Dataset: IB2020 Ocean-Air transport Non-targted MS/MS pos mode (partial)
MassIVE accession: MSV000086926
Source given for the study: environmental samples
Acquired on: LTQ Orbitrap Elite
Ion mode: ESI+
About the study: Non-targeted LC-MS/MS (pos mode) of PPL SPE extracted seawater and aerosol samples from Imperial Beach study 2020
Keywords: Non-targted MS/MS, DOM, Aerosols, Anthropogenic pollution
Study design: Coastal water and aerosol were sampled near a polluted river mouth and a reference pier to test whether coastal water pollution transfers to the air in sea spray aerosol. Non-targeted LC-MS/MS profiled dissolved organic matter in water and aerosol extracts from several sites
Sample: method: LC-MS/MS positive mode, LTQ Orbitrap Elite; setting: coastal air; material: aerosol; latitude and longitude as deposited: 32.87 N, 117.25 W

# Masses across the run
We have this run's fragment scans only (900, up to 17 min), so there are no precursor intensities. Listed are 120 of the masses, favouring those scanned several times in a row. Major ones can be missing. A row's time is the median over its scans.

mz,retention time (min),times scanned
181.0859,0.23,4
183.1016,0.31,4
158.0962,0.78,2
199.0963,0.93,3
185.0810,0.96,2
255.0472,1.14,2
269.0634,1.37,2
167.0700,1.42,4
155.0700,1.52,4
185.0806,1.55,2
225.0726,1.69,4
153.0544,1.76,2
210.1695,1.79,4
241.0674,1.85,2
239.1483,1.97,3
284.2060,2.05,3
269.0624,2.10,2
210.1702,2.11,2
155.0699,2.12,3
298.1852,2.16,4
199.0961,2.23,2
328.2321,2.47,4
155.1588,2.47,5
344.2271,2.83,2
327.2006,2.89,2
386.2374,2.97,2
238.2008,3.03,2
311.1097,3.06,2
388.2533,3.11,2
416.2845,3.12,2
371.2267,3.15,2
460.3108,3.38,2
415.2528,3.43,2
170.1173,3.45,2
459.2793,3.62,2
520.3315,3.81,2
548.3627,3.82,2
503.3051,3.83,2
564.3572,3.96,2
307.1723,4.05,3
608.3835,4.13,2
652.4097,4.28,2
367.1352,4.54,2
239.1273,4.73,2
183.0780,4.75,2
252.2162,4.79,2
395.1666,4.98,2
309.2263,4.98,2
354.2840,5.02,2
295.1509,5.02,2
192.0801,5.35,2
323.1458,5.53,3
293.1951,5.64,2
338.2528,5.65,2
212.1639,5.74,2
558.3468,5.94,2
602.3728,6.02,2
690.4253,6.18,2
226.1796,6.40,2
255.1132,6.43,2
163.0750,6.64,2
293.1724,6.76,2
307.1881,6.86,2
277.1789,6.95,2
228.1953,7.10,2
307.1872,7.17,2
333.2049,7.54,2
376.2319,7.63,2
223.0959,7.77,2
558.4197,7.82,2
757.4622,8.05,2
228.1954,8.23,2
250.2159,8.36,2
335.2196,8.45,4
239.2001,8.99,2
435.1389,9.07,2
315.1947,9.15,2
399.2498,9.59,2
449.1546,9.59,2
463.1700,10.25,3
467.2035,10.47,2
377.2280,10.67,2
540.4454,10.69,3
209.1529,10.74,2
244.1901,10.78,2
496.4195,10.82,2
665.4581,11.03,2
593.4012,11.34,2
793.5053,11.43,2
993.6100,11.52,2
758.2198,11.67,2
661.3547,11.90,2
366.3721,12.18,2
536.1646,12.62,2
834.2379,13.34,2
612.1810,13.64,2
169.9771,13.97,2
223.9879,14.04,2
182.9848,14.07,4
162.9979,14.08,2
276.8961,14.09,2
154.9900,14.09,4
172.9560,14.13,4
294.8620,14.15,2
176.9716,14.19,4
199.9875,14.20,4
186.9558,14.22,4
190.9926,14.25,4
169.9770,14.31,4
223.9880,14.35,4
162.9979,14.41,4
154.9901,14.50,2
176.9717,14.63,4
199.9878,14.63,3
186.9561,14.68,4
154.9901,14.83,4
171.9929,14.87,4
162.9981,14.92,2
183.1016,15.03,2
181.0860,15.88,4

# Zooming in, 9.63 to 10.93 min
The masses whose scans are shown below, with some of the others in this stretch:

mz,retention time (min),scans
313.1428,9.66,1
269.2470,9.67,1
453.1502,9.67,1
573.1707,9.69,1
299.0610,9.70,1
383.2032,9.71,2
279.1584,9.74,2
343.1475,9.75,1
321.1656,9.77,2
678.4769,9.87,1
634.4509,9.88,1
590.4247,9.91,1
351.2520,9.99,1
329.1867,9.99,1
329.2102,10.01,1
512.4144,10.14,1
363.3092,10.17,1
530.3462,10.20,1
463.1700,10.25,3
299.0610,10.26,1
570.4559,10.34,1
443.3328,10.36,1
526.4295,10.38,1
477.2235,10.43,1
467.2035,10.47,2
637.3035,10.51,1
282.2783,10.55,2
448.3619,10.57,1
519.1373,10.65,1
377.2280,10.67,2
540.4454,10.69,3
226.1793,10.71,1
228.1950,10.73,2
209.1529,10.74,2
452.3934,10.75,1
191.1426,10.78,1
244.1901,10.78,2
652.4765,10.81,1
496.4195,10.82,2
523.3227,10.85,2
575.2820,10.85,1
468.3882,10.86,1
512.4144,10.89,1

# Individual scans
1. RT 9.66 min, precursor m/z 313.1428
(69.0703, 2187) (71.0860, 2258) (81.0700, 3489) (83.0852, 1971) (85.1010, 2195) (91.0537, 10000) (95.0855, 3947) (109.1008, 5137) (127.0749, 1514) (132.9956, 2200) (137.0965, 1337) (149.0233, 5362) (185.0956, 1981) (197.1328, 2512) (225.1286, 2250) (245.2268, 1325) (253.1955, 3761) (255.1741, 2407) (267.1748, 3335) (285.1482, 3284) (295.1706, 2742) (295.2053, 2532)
Tentatively Benzyl butyl phthalate, CCCCOC(=O)c1ccccc1C(=O)OCc1ccccc1 or a related isomer (C19H20O4, [M+H]+). Estimated probability 0.58. Likely class: Benzene and substituted derivatives.
Annotated peaks:
69.0703 C5H9+
71.0860 C5H11+
81.0700 C6H9+
83.0852 C6H11+
85.1010 C6H13+
91.0537 C7H7+
95.0855 C7H11+
109.1008 C8H13+
127.0749 C7H11O2+ (loss of C12H10O2)
137.0965 C9H13O+ (loss of C10H8O3)
149.0233 C8H5O3+ (loss of C11H16O)
185.0956 C13H13O+ (loss of C6H8O3)
285.1482 C18H21O3+ (loss of CO)

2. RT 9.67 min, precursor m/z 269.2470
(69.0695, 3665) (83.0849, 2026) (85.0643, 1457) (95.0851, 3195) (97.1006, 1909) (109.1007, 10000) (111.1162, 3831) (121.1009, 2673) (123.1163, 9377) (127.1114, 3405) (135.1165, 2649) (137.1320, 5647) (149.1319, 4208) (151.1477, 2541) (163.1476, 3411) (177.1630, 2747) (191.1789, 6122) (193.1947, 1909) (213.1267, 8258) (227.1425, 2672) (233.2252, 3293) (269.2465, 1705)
Likely formula C17H32O2 ([M+H]+, ion C17H33O2+). Estimated probability 0.80.
Annotated peaks:
69.0695 C5H9+
83.0849 C6H11+ (loss of C11H22O2)
85.0643 C5H9O+ (loss of C12H24O)
95.0851 C7H11+ (loss of C10H22O2)
97.1006 C7H13+ (loss of C10H20O2)
109.1007 C8H13+ (loss of C9H20O2)
111.1162 C8H15+ (loss of C9H18O2)
121.1009 C9H13+
123.1163 C9H15+ (loss of C8H18O2)
127.1114 C8H15O+ (loss of C9H18O)
135.1165 C10H15+
137.1320 C10H17+ (loss of C7H16O2)
151.1477 C11H19+ (loss of C6H14O2)
191.1789 C14H23+
193.1947 C14H25+ (loss of C3H8O2)
233.2252 C17H29+ (loss of 2 H2O)
269.2465 precursor
Chance of each structure for C17H32O2 [M+H]+:
CC(O)CC1C(C)(O)CCC2C(C)(C)CCCC21C: 0.12
CC1CC(C)(C)C2CCC(C)(O)C(CCO)C2(C)C1: 0.03
not listed: 0.85

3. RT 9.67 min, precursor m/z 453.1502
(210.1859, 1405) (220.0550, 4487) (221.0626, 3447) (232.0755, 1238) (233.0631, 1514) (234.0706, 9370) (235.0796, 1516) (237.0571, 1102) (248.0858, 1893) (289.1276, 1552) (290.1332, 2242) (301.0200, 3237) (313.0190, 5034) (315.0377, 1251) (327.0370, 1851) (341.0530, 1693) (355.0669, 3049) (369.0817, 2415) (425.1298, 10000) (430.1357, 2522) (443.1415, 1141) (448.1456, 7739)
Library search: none. No confident formula.

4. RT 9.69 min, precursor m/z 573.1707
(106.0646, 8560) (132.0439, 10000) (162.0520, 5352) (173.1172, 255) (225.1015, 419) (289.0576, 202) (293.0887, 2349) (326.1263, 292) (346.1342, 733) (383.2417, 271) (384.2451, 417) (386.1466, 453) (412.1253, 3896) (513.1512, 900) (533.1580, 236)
Tentatively O=C(Nc1ccc(Cc2ccc(NC(=O)Nc3ccccc3C(F)(F)F)cc2)cc1)Nc1ccccc1C(F)(F)F (C29H22F6N4O2, [M+H]+). Estimated probability 0.56. Likely class: Benzene and substituted derivatives.
Annotated peaks:
106.0646 C7H8N+
132.0439 C8H6NO+
162.0520 C7H7F3N+
225.1015 C14H13N2O+
293.0887 C15H12F3N2O+
412.1253 C22H17F3N3O2+ (loss of C7H6F3N)
Chance of each structure for C29H22F6N4O2 [M+H]+:
O=C(Nc1ccc(Cc2ccc(NC(=O)Nc3ccccc3C(F)(F)F)cc2)cc1)Nc1ccccc1C(F)(F)F: 0.56
O=C(Nc1ccc(Cc2ccc(NC(=O)Nc3cccc(C(F)(F)F)c3)cc2)cc1)Nc1cccc(C(F)(F)F)c1: 0.11
not listed: 0.33

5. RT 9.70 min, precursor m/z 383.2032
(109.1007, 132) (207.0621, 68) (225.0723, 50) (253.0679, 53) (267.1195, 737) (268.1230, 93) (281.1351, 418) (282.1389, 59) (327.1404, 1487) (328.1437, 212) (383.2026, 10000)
Likely Tributyl citrate, CCCCOC(=O)CC(O)(CC(=O)OCCCC)C(=O)OCCCC (C18H32O7, [M+Na]+). Estimated probability 0.86. Likely class: Carboxylic acids and derivatives.
Annotated peaks:
109.1007 C8H13+
207.0621 C9H12NaO4+ (loss of C9H20O3)
267.1195 C12H20NaO5+ (loss of C6H12O2)
281.1351 C13H22NaO5+ (loss of C5H10O2)
327.1404 C14H24NaO7+ (loss of C4H8)
383.2026 precursor
Chance of each structure for C18H32O7 [M+Na]+:
Tributyl citrate, CCCCOC(=O)CC(O)(CC(=O)OCCCC)C(=O)OCCCC: 0.86
tris(2-methylpropyl) 2-hydroxypropane-1,2,3-tricarboxylate, CC(C)COC(=O)CC(O)(CC(=O)OCC(C)C)C(=O)OCC(C)C: 0.06
not listed: 0.08

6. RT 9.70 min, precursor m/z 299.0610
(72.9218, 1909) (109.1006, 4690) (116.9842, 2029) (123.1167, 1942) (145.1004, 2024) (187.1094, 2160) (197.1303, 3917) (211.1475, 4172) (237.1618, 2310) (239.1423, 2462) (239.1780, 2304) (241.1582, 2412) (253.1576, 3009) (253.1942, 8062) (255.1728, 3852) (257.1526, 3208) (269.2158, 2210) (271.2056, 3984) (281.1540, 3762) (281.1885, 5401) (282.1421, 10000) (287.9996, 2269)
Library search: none. No confident formula.

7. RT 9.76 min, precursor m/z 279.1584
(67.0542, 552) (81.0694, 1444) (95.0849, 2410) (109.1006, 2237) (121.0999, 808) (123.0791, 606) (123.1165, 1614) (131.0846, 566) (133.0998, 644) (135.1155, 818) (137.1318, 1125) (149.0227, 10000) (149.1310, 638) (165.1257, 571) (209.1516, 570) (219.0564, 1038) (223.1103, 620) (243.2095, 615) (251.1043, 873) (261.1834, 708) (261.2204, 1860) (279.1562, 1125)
Likely formula C16H22O4 ([M+H]+, ion C16H23O4+). Estimated probability 0.90. Likely class: Benzene and substituted derivatives.
Annotated peaks:
67.0542 C5H7+
81.0694 C6H9+ (loss of C10H14O4)
95.0849 C7H11+ (loss of C9H12O4)
109.1006 C8H13+ (loss of C8H10O4)
121.0999 C9H13+ (loss of C7H10O4)
123.0791 C8H11O+ (loss of C8H12O3)
123.1165 C9H15+ (loss of C7H8O4)
131.0846 C10H11+ (loss of C6H12O4)
133.0998 C10H13+ (loss of C6H10O4)
135.1155 C10H15+ (loss of C6H8O4)
137.1318 C10H17+ (loss of C6H6O4)
149.0227 C8H5O3+ (loss of C8H18O)
149.1310 C11H17+ (loss of C5H6O4)
279.1562 precursor
Chance of each structure for C16H22O4 [M+H]+:
Dibutyl phthalate, CCCCOC(=O)c1ccccc1C(=O)OCCCC: 0.11
Octyl hydrogen phthalate, CCCCCCCCOC(=O)c1ccccc1C(=O)O: 0.03
not listed: 0.86

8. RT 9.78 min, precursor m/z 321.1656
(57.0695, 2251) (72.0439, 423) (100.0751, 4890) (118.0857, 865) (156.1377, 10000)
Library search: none. Formula candidates: C13H25N2O7+, score 0.28; C14H29N2O2S2+, score 0.19. Small ions: 156.1377 C9H18NO+, 118.0857 C5H12NO2+, 100.0751 C5H10NO+, 57.0695 C4H9+.

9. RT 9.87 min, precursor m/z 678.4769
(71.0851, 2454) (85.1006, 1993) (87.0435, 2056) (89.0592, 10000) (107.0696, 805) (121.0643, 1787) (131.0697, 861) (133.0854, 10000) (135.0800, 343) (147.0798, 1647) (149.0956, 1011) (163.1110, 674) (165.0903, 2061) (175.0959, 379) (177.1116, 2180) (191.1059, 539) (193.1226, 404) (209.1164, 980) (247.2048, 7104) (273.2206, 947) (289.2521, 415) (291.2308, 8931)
Tentatively CCCCCCCCCc1ccc(OCCOCCOCCOCCOCCOCCOCCOCCOCCOCCO)cc1 or a related isomer (C35H64O11, [M+NH4]+). Estimated probability 0.52. Likely class: Phenol ethers.
Annotated peaks:
71.0851 C5H11+
85.1006 C6H13+
87.0435 C4H7O2+
89.0592 C4H9O2+
107.0696 C4H11O3+
121.0643 C8H9O+
131.0697 C6H11O3+
133.0854 C6H13O3+
147.0798 C10H11O+
149.0956 C10H13O+
163.1110 C11H15O+
165.0903 C10H13O2+
177.1116 C8H17O4+
191.1059 C12H15O2+
193.1226 C12H17O2+
209.1164 C12H17O3+
247.2048 C17H27O+
273.2206 C19H29O+
289.2521 C20H33O+
291.2308 C19H31O2+
Chance of each structure for C35H64O11 [M+NH4]+:
CCCCCCCCCc1ccc(OCCOCCOCCOCCOCCOCCOCCOCCOCCOCCO)cc1: 0.18
CCCCCCC(C)(C)c1ccc(OCCOCCOCCOCCOCCOCCOCCOCCOCCOCCO)cc1: 0.14
CC(C)CC(C)CC(C)c1ccc(OCCOCCOCCOCCOCCOCCOCCOCCOCCOCCO)cc1: 0.06
not listed: 0.62

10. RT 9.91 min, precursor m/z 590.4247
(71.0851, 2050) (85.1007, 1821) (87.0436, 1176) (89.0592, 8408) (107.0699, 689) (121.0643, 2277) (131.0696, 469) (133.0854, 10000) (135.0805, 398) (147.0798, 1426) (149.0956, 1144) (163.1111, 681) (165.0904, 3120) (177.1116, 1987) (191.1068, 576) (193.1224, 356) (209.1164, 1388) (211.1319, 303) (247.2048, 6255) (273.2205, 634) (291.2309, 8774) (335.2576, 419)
Tentatively CCCCCCCCCc1ccc(OCCOCCOCCOCCOCCOCCOCCOCCO)cc1 or a related isomer (C31H56O9, [M+NH4]+). Estimated probability 0.52. Likely class: Phenol ethers.
Annotated peaks:
71.0851 C5H11+
85.1007 C6H13+
87.0436 C4H7O2+
107.0699 C4H11O3+
121.0643 C8H9O+
131.0696 C6H11O3+
147.0798 C10H11O+
149.0956 C10H13O+
163.1111 C11H15O+
165.0904 C10H13O2+
191.1068 C12H15O2+
209.1164 C12H17O3+
247.2048 C17H27O+
273.2205 C19H29O+
291.2309 C19H31O2+
Chance of each structure for C31H56O9 [M+NH4]+:
CCCCCCCCCc1ccc(OCCOCCOCCOCCOCCOCCOCCOCCO)cc1: 0.30
CCCCCCC(C)(C)c1ccc(OCCOCCOCCOCCOCCOCCOCCOCCO)cc1: 0.20
not listed: 0.50

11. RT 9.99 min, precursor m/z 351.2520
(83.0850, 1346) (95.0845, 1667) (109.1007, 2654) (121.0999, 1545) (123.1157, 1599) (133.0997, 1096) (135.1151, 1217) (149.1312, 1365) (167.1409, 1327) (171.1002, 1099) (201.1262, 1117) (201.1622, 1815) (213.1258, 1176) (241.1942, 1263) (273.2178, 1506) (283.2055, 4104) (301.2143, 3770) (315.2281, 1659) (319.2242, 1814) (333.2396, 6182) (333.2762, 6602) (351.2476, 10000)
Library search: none. No confident formula. Small ions: 109.1007 C8H13+, 83.0850 C6H11+.

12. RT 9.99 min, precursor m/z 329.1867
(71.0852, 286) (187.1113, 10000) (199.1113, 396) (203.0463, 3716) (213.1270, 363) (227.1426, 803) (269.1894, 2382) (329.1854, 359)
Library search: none. Formula candidates: C22H26NaO+, score 0.18.

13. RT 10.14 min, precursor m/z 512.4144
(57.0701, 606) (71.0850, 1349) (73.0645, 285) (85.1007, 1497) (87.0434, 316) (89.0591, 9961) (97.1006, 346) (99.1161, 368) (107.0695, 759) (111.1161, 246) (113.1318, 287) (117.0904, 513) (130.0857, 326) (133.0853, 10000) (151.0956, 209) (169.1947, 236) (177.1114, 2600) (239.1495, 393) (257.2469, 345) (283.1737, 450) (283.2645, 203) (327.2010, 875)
Tentatively Dodecylheptaglycol, CCCCCCCCCCCCOCCOCCOCCOCCOCCOCCOCCO or a related isomer (C26H54O8, [M+NH4]+). Estimated probability 0.69. Likely class: Organooxygen compounds.
Annotated peaks:
57.0701 C4H9+
71.0850 C5H11+
85.1007 C6H13+
89.0591 C4H9O2+
107.0695 C4H11O3+
117.0904 C6H13O2+
133.0853 C6H13O3+
177.1114 C8H17O4+
283.1737 C12H27O7+
327.2010 C14H31O8+ (loss of C12H27N)

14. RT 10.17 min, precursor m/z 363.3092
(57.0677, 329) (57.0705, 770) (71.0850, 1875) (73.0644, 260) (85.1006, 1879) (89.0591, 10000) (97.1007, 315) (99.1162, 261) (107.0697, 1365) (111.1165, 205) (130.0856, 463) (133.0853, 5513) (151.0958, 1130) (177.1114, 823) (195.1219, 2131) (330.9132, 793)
Tentatively 3,6,9,12-Tetraoxatetracosan-1-ol, CCCCCCCCCCCCOCCOCCOCCOCCO or a related isomer (C20H42O5, [M+H]+). Estimated probability 0.55. Likely class: Organooxygen compounds.
Annotated peaks:
57.0705 C4H9+
71.0850 C5H11+
85.1006 C6H13+
107.0697 C4H11O3+
151.0958 C6H15O4+
195.1219 C8H19O5+ (loss of C12H24)

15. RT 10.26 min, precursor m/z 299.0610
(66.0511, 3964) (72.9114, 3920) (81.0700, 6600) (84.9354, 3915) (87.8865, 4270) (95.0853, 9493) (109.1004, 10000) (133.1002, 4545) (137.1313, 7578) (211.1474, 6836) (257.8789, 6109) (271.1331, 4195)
Best ion formula, uncertain: C9H15O11+. May be an in-source fragment.

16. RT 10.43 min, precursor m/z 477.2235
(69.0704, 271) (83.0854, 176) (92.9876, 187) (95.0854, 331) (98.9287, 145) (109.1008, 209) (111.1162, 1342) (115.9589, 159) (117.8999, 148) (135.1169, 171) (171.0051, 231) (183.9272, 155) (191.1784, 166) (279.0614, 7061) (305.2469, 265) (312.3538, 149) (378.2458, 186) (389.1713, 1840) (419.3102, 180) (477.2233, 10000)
Tentatively CC(C)C(=O)OCC(C)(C)C(OC(=O)c1ccccc1C(=O)OCc1ccccc1)C(C)C or a related isomer (C27H34O6, [M+Na]+). Estimated probability 0.53. Likely class: Benzene and substituted derivatives.
Annotated peaks:
95.0854 C7H11+
111.1162 C8H15+
279.0614 C15H12NaO4+ (loss of C12H22O2)
389.1713 C23H26NaO4+ (loss of C4H8O2)
477.2233 precursor

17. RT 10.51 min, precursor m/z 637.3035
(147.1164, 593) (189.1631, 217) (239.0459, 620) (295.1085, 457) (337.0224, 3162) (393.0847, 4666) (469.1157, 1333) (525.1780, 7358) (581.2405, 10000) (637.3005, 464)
Best ion formula, uncertain: C33H51O8P2+. Estimated probability 0.58.
Annotated peaks:
147.1164 C11H15+
239.0459 C11H12O4P+
295.1085 C15H20O4P+
337.0224 C11H15O8P2+
393.0847 C15H23O8P2+
469.1157 C21H27O8P2+ (loss of C12H24)
525.1780 C25H35O8P2+ (loss of C8H16)
581.2405 C29H43O8P2+ (loss of C4H8)
637.3005 precursor
Chance of each structure for C33H50O8P2 [M+H]+:
CC(C)(C)c1ccc(OP2(=O)OCC3(CO2)COP(=O)(Oc2ccc(C(C)(C)C)cc2C(C)(C)C)OC3)c(C(C)(C)C)c1: 0.47
not listed: 0.53

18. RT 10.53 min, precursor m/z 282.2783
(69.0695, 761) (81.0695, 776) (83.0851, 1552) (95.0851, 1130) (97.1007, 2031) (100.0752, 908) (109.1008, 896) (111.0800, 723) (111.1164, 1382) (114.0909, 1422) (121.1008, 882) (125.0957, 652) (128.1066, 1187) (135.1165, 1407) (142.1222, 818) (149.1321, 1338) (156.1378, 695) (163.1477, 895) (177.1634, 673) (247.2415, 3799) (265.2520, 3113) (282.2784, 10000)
A weak lead: FA 18:1 amide, C18H35NO, [M+H]+. Estimated probability 0.51.
Annotated peaks:
69.0695 C5H9+
81.0695 C6H9+
83.0851 C6H11+ (loss of C12H25NO)
95.0851 C7H11+ (loss of C11H25NO)
97.1007 C7H13+ (loss of C11H23NO)
100.0752 C5H10NO+ (loss of C13H26)
109.1008 C8H13+ (loss of C10H23NO)
111.0800 C7H11O+ (loss of C11H25N)
111.1164 C8H15+ (loss of C10H21NO)
114.0909 C6H12NO+ (loss of C12H24)
121.1008 C9H13+
125.0957 C8H13O+ (loss of C10H23N)
128.1066 C7H14NO+ (loss of C11H22)
135.1165 C10H15+
142.1222 C8H16NO+ (loss of C10H20)
149.1321 C11H17+
156.1378 C9H18NO+ (loss of C9H18)
247.2415 C18H31+ (loss of H2O + NH3)
265.2520 C18H33O+ (loss of NH3)
282.2784 precursor

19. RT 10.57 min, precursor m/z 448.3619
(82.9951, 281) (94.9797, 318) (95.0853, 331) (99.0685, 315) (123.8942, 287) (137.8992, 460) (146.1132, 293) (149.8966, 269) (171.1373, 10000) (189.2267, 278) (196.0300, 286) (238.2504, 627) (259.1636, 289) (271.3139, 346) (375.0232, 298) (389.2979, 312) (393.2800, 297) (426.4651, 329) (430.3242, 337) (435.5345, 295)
Best ion formula, uncertain: C24H50NO6+. This scan alone may not settle the call. Estimated probability 0.73.
Annotated peaks:
171.1373 C10H19O2+

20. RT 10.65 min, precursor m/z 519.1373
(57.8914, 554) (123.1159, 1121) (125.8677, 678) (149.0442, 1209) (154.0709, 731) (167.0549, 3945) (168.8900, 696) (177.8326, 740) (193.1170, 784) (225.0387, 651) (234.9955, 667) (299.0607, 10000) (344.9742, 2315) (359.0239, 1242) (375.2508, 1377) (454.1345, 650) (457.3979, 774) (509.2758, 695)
Likely siloxane background ion. This scan alone may not settle the call. Estimated probability 0.93.

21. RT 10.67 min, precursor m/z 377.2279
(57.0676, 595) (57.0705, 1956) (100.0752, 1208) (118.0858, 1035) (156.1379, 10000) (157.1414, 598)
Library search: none. Formula candidates: C17H33N2O7+, score 0.09. Small ions: 156.1379 C9H18NO+, 118.0858 C5H12NO2+, 100.0752 C5H10NO+.

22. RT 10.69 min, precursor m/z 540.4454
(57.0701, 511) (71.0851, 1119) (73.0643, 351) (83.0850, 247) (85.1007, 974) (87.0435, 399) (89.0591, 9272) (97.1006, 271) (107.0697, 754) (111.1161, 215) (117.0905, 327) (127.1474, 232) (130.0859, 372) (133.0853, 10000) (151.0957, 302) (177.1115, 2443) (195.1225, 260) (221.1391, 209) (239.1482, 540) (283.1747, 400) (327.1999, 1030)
Tentatively CCCCCCCCCCCCCCOCCOCCOCCOCCOCCOCCOCCO or a related isomer (C28H58O8, [M+NH4]+). Estimated probability 0.58. Likely class: Organooxygen compounds.
Annotated peaks:
57.0701 C4H9+
71.0851 C5H11+
85.1007 C6H13+
107.0697 C4H11O3+
239.1482 C10H23O6+
327.1999 C14H31O8+

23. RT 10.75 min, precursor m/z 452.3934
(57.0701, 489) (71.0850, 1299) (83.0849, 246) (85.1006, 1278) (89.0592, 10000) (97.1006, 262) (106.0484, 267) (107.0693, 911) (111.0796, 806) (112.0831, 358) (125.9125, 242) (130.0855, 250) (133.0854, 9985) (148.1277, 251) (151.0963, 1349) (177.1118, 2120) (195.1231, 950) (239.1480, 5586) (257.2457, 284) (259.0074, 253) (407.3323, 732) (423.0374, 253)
[M+NH4]+ of C24H50O6; probably CCCCCCCCCCCCCCOCCOCCOCCOCCOCCO or a near isomer. Estimated probability 0.73. Likely class: Organooxygen compounds.
Annotated peaks:
57.0701 C4H9+
71.0850 C5H11+
85.1006 C6H13+
107.0693 C4H11O3+
111.0796 C7H11O+
151.0963 C6H15O4+
239.1480 C10H23O6+

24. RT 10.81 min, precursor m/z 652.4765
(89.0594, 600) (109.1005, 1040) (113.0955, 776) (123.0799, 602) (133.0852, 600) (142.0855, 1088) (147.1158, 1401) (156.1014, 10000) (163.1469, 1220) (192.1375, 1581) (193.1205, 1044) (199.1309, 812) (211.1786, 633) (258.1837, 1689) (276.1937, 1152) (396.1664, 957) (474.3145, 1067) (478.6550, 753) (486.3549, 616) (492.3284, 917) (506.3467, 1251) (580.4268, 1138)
Best ion formula, uncertain: C37H66NO8+. Estimated probability 0.57.
Annotated peaks:
109.1005 C8H13+
113.0955 C7H13O+
123.0799 C8H11O+
147.1158 C11H15+
156.1014 C8H14NO2+
163.1469 C12H19+
192.1375 C12H18NO+
258.1837 C17H24NO+
506.3467 C29H48NO6+ (loss of C8H18O2)

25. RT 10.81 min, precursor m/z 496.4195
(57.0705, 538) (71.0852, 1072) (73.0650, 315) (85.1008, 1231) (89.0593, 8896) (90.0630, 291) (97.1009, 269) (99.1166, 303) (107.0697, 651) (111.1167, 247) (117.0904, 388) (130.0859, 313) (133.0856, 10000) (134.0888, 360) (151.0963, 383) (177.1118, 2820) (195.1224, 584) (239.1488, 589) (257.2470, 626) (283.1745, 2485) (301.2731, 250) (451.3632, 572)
Likely formula C26H54O7 ([M+NH4]+, ion C26H58NO7+). Estimated probability 0.88.
Annotated peaks:
57.0705 C4H9+
71.0852 C5H11+
85.1008 C6H13+
107.0697 C4H11O3+
195.1224 C8H19O5+
239.1488 C10H23O6+
257.2470 C16H33O2+
283.1745 C12H27O7+

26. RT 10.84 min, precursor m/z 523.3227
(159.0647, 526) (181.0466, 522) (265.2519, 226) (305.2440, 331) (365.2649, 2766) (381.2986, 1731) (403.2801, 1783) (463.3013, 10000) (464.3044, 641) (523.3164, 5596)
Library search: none. Formula candidates: C27H48NaO8+, score 0.57. Top candidate: [M+Na]+ of C27H48O8. Assuming C27H48NaO8+: fragments: 463.3013 C25H44NaO6+, 403.2801 C23H40NaO4+, 381.2986 C23H41O4+, 365.2649 C20H38NaO4+, 181.0466 C7H10NaO4+, 159.0647 C7H11O4+. Losses from the precursor: C2H4O2 to 463.3013.

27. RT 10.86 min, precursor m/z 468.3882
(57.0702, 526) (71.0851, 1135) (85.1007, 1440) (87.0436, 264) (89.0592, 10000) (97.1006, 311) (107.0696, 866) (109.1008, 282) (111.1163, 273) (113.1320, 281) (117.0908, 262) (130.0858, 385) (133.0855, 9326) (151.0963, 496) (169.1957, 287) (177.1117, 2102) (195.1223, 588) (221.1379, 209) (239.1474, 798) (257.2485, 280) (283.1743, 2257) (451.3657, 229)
Likely formula C24H50O7 ([M+NH4]+, ion C24H54NO7+). Estimated probability 0.82. Likely class: Organooxygen compounds.
Annotated peaks:
57.0702 C4H9+
71.0851 C5H11+
85.1007 C6H13+
107.0696 C4H11O3+
151.0963 C6H15O4+
195.1223 C8H19O5+
239.1474 C10H23O6+
283.1743 C12H27O7+ (loss of C12H27N)
Chance of each structure for C24H50O7 [M+NH4]+:
Hexaethylene glycol monododecyl ether, CCCCCCCCCCCCOCCOCCOCCOCCOCCOCCO: 0.38
CCCCCCCCCCC(C)OCCOCCOCCOCCOCCOCCO (in silico): 0.05
not listed: 0.57

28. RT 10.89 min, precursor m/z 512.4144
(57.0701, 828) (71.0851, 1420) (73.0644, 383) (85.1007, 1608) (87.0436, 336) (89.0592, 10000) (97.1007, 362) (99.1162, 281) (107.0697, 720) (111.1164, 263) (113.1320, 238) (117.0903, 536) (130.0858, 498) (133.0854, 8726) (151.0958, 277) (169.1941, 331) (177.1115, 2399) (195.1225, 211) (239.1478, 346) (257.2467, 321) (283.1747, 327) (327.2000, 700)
Tentatively Dodecylheptaglycol, CCCCCCCCCCCCOCCOCCOCCOCCOCCOCCOCCO or a related isomer (C26H54O8, [M+NH4]+). Estimated probability 0.69. Likely class: Organooxygen compounds.
Annotated peaks:
57.0701 C4H9+
71.0851 C5H11+
85.1007 C6H13+
89.0592 C4H9O2+
107.0697 C4H11O3+
117.0903 C6H13O2+
133.0854 C6H13O3+
177.1115 C8H17O4+
327.2000 C14H31O8+ (loss of C12H27N)

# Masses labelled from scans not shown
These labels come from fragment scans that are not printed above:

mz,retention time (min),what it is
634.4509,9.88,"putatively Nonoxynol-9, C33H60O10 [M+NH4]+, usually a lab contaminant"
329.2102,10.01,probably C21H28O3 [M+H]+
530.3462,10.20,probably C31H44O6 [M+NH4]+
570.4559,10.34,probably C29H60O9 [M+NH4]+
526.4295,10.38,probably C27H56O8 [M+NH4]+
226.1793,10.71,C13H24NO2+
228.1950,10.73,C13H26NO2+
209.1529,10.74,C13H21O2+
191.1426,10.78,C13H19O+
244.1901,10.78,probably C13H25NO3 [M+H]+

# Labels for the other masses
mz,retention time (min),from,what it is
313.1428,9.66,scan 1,"tentatively Benzyl butyl phthalate or an isomer, C19H20O4 [M+H]+, usually a lab contaminant"
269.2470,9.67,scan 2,probably C17H32O2 [M+H]+
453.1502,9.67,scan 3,unknown
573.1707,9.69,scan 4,"tentatively O=C(Nc1ccc(Cc2ccc(NC(=O)Nc3ccccc3C(F)(F)F)cc2)cc1)Nc1ccccc1C(F)(F)F, C29H22F6N4O2 [M+H]+"
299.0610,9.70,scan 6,unknown
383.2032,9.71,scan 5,"likely Tributyl citrate, C18H32O7 [M+Na]+, usually a lab contaminant"
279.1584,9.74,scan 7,probably C16H22O4 [M+H]+
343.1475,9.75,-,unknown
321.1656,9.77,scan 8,unknown
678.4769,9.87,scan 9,"tentatively CCCCCCCCCc1ccc(OCCOCCOCCOCCOCCOCCOCCOCCOCCOCCO)cc1 or an isomer, C35H64O11 [M+NH4]+, usually a lab contaminant"
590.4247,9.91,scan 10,"tentatively CCCCCCCCCc1ccc(OCCOCCOCCOCCOCCOCCOCCOCCO)cc1 or an isomer, C31H56O9 [M+NH4]+, usually a lab contaminant"
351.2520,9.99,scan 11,unknown
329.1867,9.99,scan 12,unknown
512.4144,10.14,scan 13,"tentatively Dodecylheptaglycol or an isomer, C26H54O8 [M+NH4]+, usually a lab contaminant"
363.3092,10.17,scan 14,"tentatively 3,6,9,12-Tetraoxatetracosan-1-ol or an isomer, C20H42O5 [M+H]+, usually a lab contaminant"
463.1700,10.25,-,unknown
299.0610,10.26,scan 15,tentatively C9H15O11+
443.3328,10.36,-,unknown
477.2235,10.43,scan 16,"tentatively CC(C)C(=O)OCC(C)(C)C(OC(=O)c1ccccc1C(=O)OCc1ccccc1)C(C)C or an isomer, C27H34O6 [M+Na]+, usually a lab contaminant"
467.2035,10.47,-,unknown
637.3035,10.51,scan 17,tentatively C33H51O8P2+
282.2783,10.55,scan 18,"tentatively FA 18:1 amide, C18H35NO [M+H]+, usually a lab contaminant"
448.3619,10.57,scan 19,tentatively C24H50NO6+
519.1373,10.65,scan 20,probably a siloxane background ion
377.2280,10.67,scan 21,unknown
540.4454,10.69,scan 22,"tentatively CCCCCCCCCCCCCCOCCOCCOCCOCCOCCOCCOCCO or an isomer, C28H58O8 [M+NH4]+, usually a lab contaminant"
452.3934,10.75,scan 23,"likely CCCCCCCCCCCCCCOCCOCCOCCOCCOCCO or an isomer, C24H50O6 [M+NH4]+, usually a lab contaminant"
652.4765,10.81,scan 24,tentatively C37H66NO8+
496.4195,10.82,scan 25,probably C26H54O7 [M+NH4]+
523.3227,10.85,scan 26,unknown
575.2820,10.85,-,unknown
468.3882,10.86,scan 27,probably C24H50O7 [M+NH4]+
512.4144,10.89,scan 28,"tentatively Dodecylheptaglycol or an isomer, C26H54O8 [M+NH4]+, usually a lab contaminant"